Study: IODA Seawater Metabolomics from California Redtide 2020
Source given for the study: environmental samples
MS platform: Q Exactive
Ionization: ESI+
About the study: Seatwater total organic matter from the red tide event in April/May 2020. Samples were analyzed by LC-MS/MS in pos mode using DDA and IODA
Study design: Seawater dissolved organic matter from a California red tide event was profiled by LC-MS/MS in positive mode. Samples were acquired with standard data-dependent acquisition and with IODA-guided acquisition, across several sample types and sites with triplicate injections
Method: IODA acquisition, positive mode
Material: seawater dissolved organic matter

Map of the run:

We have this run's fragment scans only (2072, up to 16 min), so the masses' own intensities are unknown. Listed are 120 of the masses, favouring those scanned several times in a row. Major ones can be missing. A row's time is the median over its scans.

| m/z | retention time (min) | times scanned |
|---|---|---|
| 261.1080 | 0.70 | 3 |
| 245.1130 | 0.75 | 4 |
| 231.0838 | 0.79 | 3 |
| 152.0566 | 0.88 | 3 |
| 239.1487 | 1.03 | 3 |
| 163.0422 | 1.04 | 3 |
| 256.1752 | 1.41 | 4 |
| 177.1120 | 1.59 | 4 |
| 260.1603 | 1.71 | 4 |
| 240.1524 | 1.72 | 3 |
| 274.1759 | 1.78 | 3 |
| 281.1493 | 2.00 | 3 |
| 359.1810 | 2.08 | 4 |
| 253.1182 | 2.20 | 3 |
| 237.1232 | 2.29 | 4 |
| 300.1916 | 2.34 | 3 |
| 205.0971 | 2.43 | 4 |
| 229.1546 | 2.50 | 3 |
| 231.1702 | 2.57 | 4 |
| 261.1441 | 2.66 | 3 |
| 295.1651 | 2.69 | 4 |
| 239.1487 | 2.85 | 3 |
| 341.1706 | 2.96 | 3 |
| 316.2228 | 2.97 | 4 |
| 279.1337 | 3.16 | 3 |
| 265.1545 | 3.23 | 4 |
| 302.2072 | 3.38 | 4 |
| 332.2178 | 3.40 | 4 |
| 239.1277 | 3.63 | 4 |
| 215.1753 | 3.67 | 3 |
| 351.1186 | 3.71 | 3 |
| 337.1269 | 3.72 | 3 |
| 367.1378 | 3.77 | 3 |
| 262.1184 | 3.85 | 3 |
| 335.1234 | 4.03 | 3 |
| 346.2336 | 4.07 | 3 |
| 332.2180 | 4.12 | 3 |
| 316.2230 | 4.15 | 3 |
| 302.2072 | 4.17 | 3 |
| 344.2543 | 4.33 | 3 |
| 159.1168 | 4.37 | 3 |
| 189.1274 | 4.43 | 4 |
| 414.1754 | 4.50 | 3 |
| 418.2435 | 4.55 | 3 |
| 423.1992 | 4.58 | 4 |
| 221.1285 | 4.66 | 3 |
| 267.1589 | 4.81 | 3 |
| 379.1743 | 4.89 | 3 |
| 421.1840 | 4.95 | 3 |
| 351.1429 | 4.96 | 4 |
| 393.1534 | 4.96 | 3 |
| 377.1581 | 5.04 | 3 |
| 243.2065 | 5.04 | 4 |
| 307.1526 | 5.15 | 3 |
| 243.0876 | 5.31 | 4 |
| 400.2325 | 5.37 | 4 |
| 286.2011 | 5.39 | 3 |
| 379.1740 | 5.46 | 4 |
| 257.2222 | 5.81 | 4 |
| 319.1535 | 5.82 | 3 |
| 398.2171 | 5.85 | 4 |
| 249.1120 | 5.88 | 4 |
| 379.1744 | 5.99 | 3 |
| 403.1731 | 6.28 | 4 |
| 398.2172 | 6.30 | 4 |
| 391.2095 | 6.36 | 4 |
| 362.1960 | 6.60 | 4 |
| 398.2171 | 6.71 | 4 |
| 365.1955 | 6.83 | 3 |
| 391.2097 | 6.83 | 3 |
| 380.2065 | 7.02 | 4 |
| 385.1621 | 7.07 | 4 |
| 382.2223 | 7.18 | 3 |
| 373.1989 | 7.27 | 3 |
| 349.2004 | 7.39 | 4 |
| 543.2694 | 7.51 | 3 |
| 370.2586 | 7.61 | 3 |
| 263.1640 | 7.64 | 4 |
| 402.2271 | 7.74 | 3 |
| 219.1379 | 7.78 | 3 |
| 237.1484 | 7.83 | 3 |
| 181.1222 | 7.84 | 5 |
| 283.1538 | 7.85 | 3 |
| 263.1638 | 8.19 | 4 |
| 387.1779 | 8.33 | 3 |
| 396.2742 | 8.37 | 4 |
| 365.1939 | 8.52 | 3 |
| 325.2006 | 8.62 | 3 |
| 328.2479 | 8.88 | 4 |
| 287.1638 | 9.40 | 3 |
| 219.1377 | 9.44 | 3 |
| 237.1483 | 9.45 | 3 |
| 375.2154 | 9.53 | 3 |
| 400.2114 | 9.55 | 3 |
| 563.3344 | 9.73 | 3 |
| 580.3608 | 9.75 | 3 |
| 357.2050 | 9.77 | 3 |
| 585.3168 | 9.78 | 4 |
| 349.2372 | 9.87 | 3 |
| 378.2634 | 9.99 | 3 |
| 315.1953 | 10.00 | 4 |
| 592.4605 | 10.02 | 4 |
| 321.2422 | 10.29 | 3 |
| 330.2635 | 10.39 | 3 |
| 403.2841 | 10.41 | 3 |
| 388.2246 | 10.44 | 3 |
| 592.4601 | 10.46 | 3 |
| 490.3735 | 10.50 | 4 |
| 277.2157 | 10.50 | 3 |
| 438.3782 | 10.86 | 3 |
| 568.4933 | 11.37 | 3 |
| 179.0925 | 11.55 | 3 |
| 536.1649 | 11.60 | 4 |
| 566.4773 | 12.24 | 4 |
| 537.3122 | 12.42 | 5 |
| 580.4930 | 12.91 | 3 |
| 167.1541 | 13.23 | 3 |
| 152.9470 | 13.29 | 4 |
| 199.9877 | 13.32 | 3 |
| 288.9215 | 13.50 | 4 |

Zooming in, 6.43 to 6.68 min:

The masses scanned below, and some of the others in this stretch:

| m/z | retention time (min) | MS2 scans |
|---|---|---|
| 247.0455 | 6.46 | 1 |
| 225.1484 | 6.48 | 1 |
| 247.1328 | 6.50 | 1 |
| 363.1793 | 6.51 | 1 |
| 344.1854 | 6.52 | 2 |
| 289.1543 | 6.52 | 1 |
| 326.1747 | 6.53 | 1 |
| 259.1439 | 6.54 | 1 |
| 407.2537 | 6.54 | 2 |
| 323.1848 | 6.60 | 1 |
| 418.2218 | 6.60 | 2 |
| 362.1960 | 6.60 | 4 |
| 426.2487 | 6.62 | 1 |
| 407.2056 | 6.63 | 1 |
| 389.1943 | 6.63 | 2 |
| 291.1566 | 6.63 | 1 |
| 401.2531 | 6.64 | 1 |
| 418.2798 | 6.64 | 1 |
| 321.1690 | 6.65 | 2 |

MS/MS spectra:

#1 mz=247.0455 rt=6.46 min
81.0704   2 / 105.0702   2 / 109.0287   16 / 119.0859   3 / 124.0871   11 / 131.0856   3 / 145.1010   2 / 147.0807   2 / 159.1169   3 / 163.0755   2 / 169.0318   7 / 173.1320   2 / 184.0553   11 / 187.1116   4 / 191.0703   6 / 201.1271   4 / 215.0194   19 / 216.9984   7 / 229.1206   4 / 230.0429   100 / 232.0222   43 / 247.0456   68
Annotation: C10H15O3S2+; most likely C10H14O3S2 as [M+H]+. No structure assigned. Estimated probability 0.95.
Ranked candidates for C10H14O3S2 [M+H]+:
  COc1cc([S+](C)[O-])c(OC)cc1SC (in silico) (0.18)
  none of these (0.82)
Assigned peaks:
  109.0287 = C6H5O2+
  169.0318 = C8H9O2S+ (C2H6OS lost)
  184.0553 = C9H12O2S+•
  215.0194 = C9H11O2S2+ (CH4O lost)
  216.9984 = C8H9O3S2+ (C2H6 lost)
  230.0429 = C10H14O2S2+•
  232.0222 = C9H12O3S2+•
  247.0456 = precursor

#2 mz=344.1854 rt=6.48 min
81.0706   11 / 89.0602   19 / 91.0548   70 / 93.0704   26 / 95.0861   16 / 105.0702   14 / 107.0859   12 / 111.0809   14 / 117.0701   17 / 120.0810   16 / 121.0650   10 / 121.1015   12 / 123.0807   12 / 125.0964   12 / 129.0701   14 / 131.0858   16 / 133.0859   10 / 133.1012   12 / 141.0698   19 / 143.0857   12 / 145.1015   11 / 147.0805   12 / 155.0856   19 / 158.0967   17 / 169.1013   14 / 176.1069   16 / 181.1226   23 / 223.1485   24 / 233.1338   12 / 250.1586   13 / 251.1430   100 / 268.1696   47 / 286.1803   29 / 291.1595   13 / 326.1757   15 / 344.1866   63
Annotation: Composition C20H26NO4+; not identified further. Estimated probability 0.99.
Assigned peaks:
  81.0706 = C6H9+
  91.0548 = C7H7+
  93.0704 = C7H9+
  95.0861 = C7H11+
  105.0702 = C8H9+
  107.0859 = C8H11+
  111.0809 = C7H11O+
  117.0701 = C9H9+
  120.0810 = C8H10N+
  121.0650 = C8H9O+
  125.0964 = C8H13O+
  129.0701 = C10H9+
  141.0698 = C11H9+
  143.0857 = C11H11+
  147.0805 = C10H11O+
  155.0856 = C12H11+
  158.0967 = C11H12N+
  169.1013 = C13H13+
  176.1069 = C11H14NO+
  181.1226 = C11H17O2+
  223.1485 = C17H19+
  233.1338 = C18H17+
  250.1586 = C18H20N+ (C2H6O4 lost)
  251.1430 = C18H19O+ (C2H7NO3 lost)
  268.1696 = C18H22NO+ (C2H4O3 lost)
  286.1803 = C18H24NO2+ (C2H2O2 lost)
  291.1595 = C17H23O4+ (C3H3N lost)
  326.1757 = C20H24NO3+ (H2O lost)
  344.1866 = precursor

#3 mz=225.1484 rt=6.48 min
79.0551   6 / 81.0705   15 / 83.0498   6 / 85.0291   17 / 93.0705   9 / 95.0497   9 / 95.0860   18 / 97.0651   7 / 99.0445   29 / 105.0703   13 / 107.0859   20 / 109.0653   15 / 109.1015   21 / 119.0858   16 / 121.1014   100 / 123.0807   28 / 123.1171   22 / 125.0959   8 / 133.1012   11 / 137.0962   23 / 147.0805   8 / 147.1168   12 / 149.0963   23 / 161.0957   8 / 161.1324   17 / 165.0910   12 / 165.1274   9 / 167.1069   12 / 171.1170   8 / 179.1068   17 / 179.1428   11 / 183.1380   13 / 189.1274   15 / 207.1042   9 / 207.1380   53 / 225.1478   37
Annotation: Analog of Walleminone (C=C1CC(O)C(O)C(C)C(=O)CC2C1CC2(C)C); mass difference -28.0313, -C2H4. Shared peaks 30, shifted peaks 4. Ion C13H21O3+, neutral C13H20O3. Treat the relationship as a lead only.
Assigned peaks:
  79.0551 = C6H7+
  81.0705 = C6H9+
  83.0498 = C5H7O+
  85.0291 = C4H5O2+
  93.0705 = C7H9+
  95.0497 = C6H7O+
  95.0860 = C7H11+
  97.0651 = C6H9O+
  99.0445 = C5H7O2+
  105.0703 = C8H9+
  107.0859 = C8H11+
  109.0653 = C7H9O+
  109.1015 = C8H13+
  119.0858 = C9H11+
  123.1171 = C9H15+
  125.0959 = C8H13O+
  137.0962 = C9H13O+ (C4H8O2 lost)
  147.1168 = C11H15+ (C2H6O3 lost)
  149.0963 = C10H13O+ (C3H8O2 lost)
  161.0957 = C11H13O+
  161.1324 = C12H17+ (CH2O2 + H2O lost)
  165.0910 = C10H13O2+ (C3H8O lost)
  167.1069 = C10H15O2+ (C3H6O lost)
  179.1068 = C11H15O2+ (C2H6O lost)
  179.1428 = C12H19O+ (CH2O2 lost)
  189.1274 = C13H17O+ (2 H2O lost)
  207.1380 = C13H19O2+ (H2O lost)
  225.1478 = precursor

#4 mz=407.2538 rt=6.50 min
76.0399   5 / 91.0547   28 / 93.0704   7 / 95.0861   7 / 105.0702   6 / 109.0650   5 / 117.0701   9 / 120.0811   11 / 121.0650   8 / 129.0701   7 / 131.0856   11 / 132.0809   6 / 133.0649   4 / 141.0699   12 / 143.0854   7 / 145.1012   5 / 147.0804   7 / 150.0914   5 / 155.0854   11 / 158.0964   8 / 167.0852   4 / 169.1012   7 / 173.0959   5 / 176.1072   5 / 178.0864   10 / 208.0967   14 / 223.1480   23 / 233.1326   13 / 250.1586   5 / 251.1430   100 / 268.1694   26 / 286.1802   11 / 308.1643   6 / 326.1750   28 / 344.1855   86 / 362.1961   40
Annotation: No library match. Formula candidates: C22H35N2O5+ 0.35. Losses from the precursor: C2H7N to 362.1961. Fragments with one fitting formula: 169.1012 C13H13+, 158.0964 C11H12N+, 155.0854 C12H11+, 143.0854 C11H11+, 141.0699 C11H9+, 132.0809 C9H10N+, 129.0701 C10H9+, 121.0650 C8H9O+, 120.0811 C8H10N+, 117.0701 C9H9+, 105.0702 C8H9+, 95.0861 C7H11+, 93.0704 C7H9+, 91.0547 C7H7+, 76.0399 C2H6NO2+. Possible markers: 91.0547 (benzyl or tropylium).

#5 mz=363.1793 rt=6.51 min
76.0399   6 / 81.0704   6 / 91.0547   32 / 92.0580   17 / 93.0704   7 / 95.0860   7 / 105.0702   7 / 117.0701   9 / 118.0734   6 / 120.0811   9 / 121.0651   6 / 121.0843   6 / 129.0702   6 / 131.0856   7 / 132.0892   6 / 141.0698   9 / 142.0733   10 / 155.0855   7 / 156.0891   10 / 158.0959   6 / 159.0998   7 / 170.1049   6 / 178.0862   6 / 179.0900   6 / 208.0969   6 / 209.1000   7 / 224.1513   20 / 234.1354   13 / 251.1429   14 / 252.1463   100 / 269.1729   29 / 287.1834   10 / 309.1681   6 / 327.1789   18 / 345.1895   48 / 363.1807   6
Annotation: Best ion formula, uncertain: C20H27O6+. Some main peaks are unassigned, so the spectrum may be mixed.

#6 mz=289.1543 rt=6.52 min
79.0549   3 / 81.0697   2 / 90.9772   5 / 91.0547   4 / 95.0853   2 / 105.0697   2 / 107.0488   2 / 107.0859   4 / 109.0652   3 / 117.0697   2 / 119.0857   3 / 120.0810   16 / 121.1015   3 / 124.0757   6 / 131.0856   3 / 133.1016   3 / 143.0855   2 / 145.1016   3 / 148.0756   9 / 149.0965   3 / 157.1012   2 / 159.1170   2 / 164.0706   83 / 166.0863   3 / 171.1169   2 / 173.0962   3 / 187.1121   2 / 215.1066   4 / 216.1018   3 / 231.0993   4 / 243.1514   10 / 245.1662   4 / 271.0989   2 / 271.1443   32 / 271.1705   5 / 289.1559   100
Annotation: Composition C16H21N2O3+; not identified further. Estimated probability 1.00.
Assigned peaks:
  91.0547 = C7H7+
  107.0859 = C8H11+
  120.0810 = C8H10N+
  124.0757 = C7H10NO+
  148.0756 = C9H10NO+
  164.0706 = C9H10NO2+
  173.0962 = C12H13O+
  215.1066 = C14H15O2+ (C2H6N2O lost)
  271.1443 = C16H19N2O2+ (H2O lost)
  289.1559 = precursor

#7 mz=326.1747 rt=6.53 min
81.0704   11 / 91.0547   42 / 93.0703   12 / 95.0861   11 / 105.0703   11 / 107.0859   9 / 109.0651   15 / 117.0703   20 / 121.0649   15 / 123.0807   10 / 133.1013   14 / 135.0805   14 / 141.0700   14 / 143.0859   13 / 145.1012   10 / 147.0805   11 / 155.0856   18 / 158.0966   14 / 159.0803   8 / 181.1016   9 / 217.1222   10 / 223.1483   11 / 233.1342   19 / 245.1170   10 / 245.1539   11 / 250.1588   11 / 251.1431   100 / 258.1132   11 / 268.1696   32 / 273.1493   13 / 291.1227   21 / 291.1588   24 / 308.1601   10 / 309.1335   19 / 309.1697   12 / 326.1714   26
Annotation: Composition C20H24NO3+; not identified further. Estimated probability 0.97.
Assigned peaks:
  81.0704 = C6H9+
  91.0547 = C7H7+
  93.0703 = C7H9+
  95.0861 = C7H11+
  105.0703 = C8H9+
  107.0859 = C8H11+
  109.0651 = C7H9O+
  117.0703 = C9H9+
  121.0649 = C8H9O+
  141.0700 = C11H9+
  143.0859 = C11H11+
  147.0805 = C10H11O+
  155.0856 = C12H11+
  158.0966 = C11H12N+
  159.0803 = C11H11O+
  181.1016 = C14H13+
  217.1222 = C14H17O2+
  223.1483 = C17H19+
  245.1170 = C15H17O3+ (C5H7N lost)
  245.1539 = C16H21O2+ (C4H3NO lost)
  250.1588 = C18H20N+ (C2H4O3 lost)
  251.1431 = C18H19O+ (C2H5NO2 lost)
  258.1132 = C15H16NO3+ (C5H8 lost)
  268.1696 = C18H22NO+ (C2H2O2 lost)
  273.1493 = C17H21O3+ (C3H3N lost)

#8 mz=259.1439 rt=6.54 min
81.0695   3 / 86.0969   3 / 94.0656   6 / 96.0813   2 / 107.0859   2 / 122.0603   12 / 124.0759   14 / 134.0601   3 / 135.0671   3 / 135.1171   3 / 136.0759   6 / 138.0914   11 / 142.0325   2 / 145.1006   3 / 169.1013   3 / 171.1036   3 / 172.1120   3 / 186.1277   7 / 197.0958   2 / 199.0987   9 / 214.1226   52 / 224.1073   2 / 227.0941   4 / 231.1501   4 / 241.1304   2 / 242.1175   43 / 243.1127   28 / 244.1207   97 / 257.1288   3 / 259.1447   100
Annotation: C15H19N2O2+; most likely C15H18N2O2 as [M+H]+. No structure assigned. Estimated probability 0.90.
Assigned peaks:
  94.0656 = C6H8N+
  122.0603 = C7H8NO+
  124.0759 = C7H10NO+
  136.0759 = C8H10NO+
  138.0914 = C8H12NO+
  186.1277 = C13H16N+ (C2H3NO2 lost)
  214.1226 = C14H16NO+ (CH3NO lost)
  231.1501 = C14H19N2O+ (CO lost)
  242.1175 = C15H16NO2+ (NH3 lost)
  243.1127 = C14H15N2O2+ (CH4 lost)
  244.1207 = C14H16N2O2+•
  259.1447 = precursor

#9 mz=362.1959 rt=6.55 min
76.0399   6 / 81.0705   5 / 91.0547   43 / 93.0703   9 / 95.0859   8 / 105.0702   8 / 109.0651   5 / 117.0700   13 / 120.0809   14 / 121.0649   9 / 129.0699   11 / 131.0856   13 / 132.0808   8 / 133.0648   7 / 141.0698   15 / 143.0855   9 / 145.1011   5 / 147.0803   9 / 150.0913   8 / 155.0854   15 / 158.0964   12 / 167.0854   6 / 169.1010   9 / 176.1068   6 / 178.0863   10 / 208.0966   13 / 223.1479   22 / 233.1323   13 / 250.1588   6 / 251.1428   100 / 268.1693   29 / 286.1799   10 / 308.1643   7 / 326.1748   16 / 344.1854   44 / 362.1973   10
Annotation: Composition C20H28NO5+; not identified further. Estimated probability 1.00.
Assigned peaks:
  76.0399 = C2H6NO2+
  81.0705 = C6H9+
  91.0547 = C7H7+
  93.0703 = C7H9+
  95.0859 = C7H11+
  105.0702 = C8H9+
  109.0651 = C7H9O+
  117.0700 = C9H9+
  120.0809 = C8H10N+
  121.0649 = C8H9O+
  129.0699 = C10H9+
  132.0808 = C9H10N+
  133.0648 = C9H9O+
  141.0698 = C11H9+
  143.0855 = C11H11+
  147.0803 = C10H11O+
  150.0913 = C9H12NO+
  155.0854 = C12H11+
  158.0964 = C11H12N+
  167.0854 = C13H11+
  169.1010 = C13H13+
  176.1068 = C11H14NO+
  178.0863 = C10H12NO2+
  208.0966 = C11H14NO3+
  223.1479 = C17H19+
  233.1323 = C18H17+
  250.1588 = C18H20N+
  251.1428 = C18H19O+
  268.1693 = C18H22NO+ (C2H6O4 lost)
  286.1799 = C18H24NO2+ (C2H4O3 lost)
  308.1643 = C20H22NO2+ (3 H2O lost)
  326.1748 = C20H24NO3+ (2 H2O lost)
  344.1854 = C20H26NO4+ (H2O lost)
  362.1973 = precursor

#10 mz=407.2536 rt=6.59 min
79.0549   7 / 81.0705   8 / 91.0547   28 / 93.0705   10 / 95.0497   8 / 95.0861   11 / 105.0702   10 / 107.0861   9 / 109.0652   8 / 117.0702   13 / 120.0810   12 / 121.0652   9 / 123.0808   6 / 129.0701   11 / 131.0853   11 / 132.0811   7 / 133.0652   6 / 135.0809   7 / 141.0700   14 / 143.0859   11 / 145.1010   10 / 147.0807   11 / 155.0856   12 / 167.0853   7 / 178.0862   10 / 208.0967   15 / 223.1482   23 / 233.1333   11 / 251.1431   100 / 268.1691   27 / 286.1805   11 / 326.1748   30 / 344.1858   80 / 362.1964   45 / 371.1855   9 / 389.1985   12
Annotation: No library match. Formula candidates: C22H35N2O5+ 0.24. Losses from the precursor: C2H7N to 362.1964. Fragments with one fitting formula: 155.0856 C12H11+, 143.0859 C11H11+, 141.0700 C11H9+, 132.0811 C9H10N+, 129.0701 C10H9+, 121.0652 C8H9O+, 120.0810 C8H10N+, 117.0702 C9H9+, 109.0652 C7H9O+, 107.0861 C8H11+, 105.0702 C8H9+, 95.0861 C7H11+, 95.0497 C6H7O+, 93.0705 C7H9+, 91.0547 C7H7+, 81.0705 C6H9+, 79.0549 C6H7+. Possible markers: 91.0547 (benzyl or tropylium).

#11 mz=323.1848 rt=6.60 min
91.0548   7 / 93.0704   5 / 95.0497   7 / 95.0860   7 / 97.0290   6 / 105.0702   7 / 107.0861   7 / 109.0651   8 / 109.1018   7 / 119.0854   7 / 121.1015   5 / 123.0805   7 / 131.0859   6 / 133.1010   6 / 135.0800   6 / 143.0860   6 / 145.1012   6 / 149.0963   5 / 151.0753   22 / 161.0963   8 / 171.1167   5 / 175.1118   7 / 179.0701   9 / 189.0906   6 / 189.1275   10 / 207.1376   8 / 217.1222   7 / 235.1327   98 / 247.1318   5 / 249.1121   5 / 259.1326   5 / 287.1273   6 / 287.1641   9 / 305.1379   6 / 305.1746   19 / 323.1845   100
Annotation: Composition C18H27O5+; not identified further. Estimated probability 1.00.
Assigned peaks:
  91.0548 = C7H7+
  93.0704 = C7H9+
  95.0497 = C6H7O+
  95.0860 = C7H11+
  97.0290 = C5H5O2+
  105.0702 = C8H9+
  107.0861 = C8H11+
  109.0651 = C7H9O+
  109.1018 = C8H13+
  119.0854 = C9H11+
  143.0860 = C11H11+
  149.0963 = C10H13O+
  151.0753 = C9H11O2+
  161.0963 = C11H13O+
  171.1167 = C13H15+
  175.1118 = C12H15O+
  179.0701 = C10H11O3+
  189.0906 = C12H13O2+
  189.1275 = C13H17O+
  207.1376 = C13H19O2+
  217.1222 = C14H17O2+
  235.1327 = C14H19O3+ (C4H8O2 lost)
  249.1121 = C14H17O4+ (C4H10O lost)
  259.1326 = C16H19O3+
  287.1641 = C18H23O3+ (2 H2O lost)
  305.1746 = C18H25O4+ (H2O lost)
  323.1845 = precursor

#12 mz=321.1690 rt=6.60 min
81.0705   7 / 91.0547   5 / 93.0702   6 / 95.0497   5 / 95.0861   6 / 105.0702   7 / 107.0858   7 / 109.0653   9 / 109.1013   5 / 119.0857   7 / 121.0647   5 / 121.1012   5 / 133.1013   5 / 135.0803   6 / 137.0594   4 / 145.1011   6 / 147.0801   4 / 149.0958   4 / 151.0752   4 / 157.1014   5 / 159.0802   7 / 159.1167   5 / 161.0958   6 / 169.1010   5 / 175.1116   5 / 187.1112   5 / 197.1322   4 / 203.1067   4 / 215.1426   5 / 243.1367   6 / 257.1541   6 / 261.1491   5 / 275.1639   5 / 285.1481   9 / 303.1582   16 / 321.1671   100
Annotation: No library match. Formula: undetermined. Losses from the precursor: H2O to 303.1582, 2 H2O to 285.1481, C2H4O2 to 261.1491, CH2O2 + H2O to 257.1541. Fragments with one fitting formula: 169.1010 C13H13+, 159.1167 C12H15+, 157.1014 C12H13+, 121.0647 C8H9O+, 119.0857 C9H11+, 109.1013 C8H13+, 109.0653 C7H9O+, 107.0858 C8H11+, 105.0702 C8H9+, 95.0861 C7H11+, 95.0497 C6H7O+, 93.0702 C7H9+, 91.0547 C7H7+, 81.0705 C6H9+. Possible markers: 91.0547 (benzyl or tropylium).

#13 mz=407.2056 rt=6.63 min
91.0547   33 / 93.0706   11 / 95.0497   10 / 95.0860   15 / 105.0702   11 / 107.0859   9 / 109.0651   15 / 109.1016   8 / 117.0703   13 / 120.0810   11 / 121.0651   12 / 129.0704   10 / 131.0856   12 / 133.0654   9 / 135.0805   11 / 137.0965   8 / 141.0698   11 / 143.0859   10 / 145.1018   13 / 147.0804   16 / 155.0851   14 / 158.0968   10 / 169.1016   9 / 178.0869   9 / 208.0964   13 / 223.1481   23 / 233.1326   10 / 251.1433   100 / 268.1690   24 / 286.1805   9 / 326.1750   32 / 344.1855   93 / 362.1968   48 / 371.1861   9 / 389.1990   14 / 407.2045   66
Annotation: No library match. Formula: undetermined. Fragments with one fitting formula: 169.1016 C13H13+, 158.0968 C11H12N+, 143.0859 C11H11+, 141.0698 C11H9+, 137.0965 C9H13O+, 129.0704 C10H9+, 121.0651 C8H9O+, 120.0810 C8H10N+, 117.0703 C9H9+, 109.1016 C8H13+, 109.0651 C7H9O+, 107.0859 C8H11+, 105.0702 C8H9+, 95.0860 C7H11+, 95.0497 C6H7O+, 93.0706 C7H9+, 91.0547 C7H7+. Possible markers: 91.0547 (benzyl or tropylium).

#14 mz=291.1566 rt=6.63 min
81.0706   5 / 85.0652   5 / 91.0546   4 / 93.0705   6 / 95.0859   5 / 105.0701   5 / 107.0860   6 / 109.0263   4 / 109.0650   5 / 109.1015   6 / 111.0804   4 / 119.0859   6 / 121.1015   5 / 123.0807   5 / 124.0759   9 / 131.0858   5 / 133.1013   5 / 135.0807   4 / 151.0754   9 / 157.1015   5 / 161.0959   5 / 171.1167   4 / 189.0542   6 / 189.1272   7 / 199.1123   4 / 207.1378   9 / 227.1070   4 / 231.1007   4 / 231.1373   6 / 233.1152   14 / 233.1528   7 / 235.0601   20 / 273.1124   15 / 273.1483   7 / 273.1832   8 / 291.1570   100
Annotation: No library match. Formula: undetermined. Fragments with one fitting formula: 124.0759 C7H10NO+, 119.0859 C9H11+, 111.0804 C7H11O+, 109.1015 C8H13+, 109.0650 C7H9O+, 107.0860 C8H11+, 105.0701 C8H9+, 95.0859 C7H11+, 93.0705 C7H9+, 91.0546 C7H7+, 85.0652 C5H9O+. Possible markers: 91.0546 (benzyl or tropylium).

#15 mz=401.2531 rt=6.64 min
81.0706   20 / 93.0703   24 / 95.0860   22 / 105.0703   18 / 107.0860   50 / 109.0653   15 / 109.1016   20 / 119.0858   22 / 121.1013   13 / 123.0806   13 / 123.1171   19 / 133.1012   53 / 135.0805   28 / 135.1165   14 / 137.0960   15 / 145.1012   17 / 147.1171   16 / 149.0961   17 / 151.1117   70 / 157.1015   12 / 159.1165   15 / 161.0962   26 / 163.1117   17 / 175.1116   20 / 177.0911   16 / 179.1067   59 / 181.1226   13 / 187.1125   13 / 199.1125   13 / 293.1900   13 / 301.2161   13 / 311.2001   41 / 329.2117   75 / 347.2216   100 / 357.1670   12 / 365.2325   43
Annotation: C21H37O7+; most likely C21H36O7 as [M+H]+. No structure assigned. Estimated probability 0.97.
Assigned peaks:
  81.0706 = C6H9+
  93.0703 = C7H9+
  95.0860 = C7H11+
  105.0703 = C8H9+
  107.0860 = C8H11+
  109.0653 = C7H9O+
  109.1016 = C8H13+
  119.0858 = C9H11+
  123.1171 = C9H15+
  135.1165 = C10H15+
  137.0960 = C9H13O+
  147.1171 = C11H15+
  149.0961 = C10H13O+
  151.1117 = C10H15O+
  157.1015 = C12H13+
  159.1165 = C12H15+
  161.0962 = C11H13O+
  163.1117 = C11H15O+
  175.1116 = C12H15O+
  177.0911 = C11H13O2+
  179.1067 = C11H15O2+
  181.1226 = C11H17O2+
  187.1125 = C13H15O+
  199.1125 = C14H15O+
  301.2161 = C20H29O2+
  311.2001 = C21H27O2+
  329.2117 = C21H29O3+
  347.2216 = C21H31O4+ (3 H2O lost)
  365.2325 = C21H33O5+ (2 H2O lost)

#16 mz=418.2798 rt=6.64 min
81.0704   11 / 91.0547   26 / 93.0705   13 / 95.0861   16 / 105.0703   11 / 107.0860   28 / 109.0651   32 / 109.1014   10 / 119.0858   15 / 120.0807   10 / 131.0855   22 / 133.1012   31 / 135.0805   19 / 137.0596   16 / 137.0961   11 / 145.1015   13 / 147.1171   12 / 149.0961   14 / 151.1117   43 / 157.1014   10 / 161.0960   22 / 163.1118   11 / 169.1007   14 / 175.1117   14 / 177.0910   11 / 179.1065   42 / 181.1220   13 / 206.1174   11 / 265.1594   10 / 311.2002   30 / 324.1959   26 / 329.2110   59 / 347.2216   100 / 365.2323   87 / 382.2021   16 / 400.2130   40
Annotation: Elutes with scan 15, and the two masses fit one molecule, C21H36O7, as [M+H]+ there and [M+NH4]+ here. So this ion is probably C21H40NO7+.
Assigned peaks:
  81.0704 = C6H9+
  91.0547 = C7H7+
  93.0705 = C7H9+
  95.0861 = C7H11+
  105.0703 = C8H9+
  107.0860 = C8H11+
  109.0651 = C7H9O+
  109.1014 = C8H13+
  119.0858 = C9H11+
  137.0596 = C8H9O2+
  137.0961 = C9H13O+
  147.1171 = C11H15+
  149.0961 = C10H13O+
  151.1117 = C10H15O+
  157.1014 = C12H13+
  161.0960 = C11H13O+
  163.1118 = C11H15O+
  169.1007 = C13H13+
  175.1117 = C12H15O+
  177.0910 = C11H13O2+
  179.1065 = C11H15O2+
  181.1220 = C11H17O2+
  206.1174 = C12H16NO2+
  329.2110 = C21H29O3+
  347.2216 = C21H31O4+
  365.2323 = C21H33O5+ (2 H2O + NH3 lost)

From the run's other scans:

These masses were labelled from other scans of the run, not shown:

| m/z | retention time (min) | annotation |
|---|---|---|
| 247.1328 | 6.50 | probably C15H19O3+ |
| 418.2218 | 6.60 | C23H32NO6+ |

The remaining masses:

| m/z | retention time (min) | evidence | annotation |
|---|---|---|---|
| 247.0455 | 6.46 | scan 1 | probably C10H14O3S2 [M+H]+ |
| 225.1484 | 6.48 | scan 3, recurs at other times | C13H21O3+ (perhaps background, or a peak's tail) |
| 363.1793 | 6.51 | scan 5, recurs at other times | tentatively C20H27O6+ (the spectrum may be mixed) (perhaps background, or a peak's tail) |
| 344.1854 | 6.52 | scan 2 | C20H26NO4+ |
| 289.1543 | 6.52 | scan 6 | C16H21N2O3+ |
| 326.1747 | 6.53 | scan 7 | C20H24NO3+ |
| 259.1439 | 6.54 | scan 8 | probably C15H18N2O2 [M+H]+ |
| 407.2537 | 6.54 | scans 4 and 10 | not assigned |
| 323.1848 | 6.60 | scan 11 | C18H27O5+ |
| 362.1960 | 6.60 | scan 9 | C20H28NO5+ |
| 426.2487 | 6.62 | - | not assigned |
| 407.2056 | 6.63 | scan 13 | not assigned |
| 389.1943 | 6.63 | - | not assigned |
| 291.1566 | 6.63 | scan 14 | not assigned |
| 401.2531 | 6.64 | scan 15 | probably C21H36O7 [M+H]+ |
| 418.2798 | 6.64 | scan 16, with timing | probably [M+NH4]+ of the molecule that gives 401.2531 (C21H36O7) |
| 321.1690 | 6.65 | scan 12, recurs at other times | not assigned (perhaps background, or a peak's tail) |

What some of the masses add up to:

- At 6.64 min, 2 masses probably come from one molecule, C21H36O7: 401.2531 [M+H]+ and 418.2798 [M+NH4]+.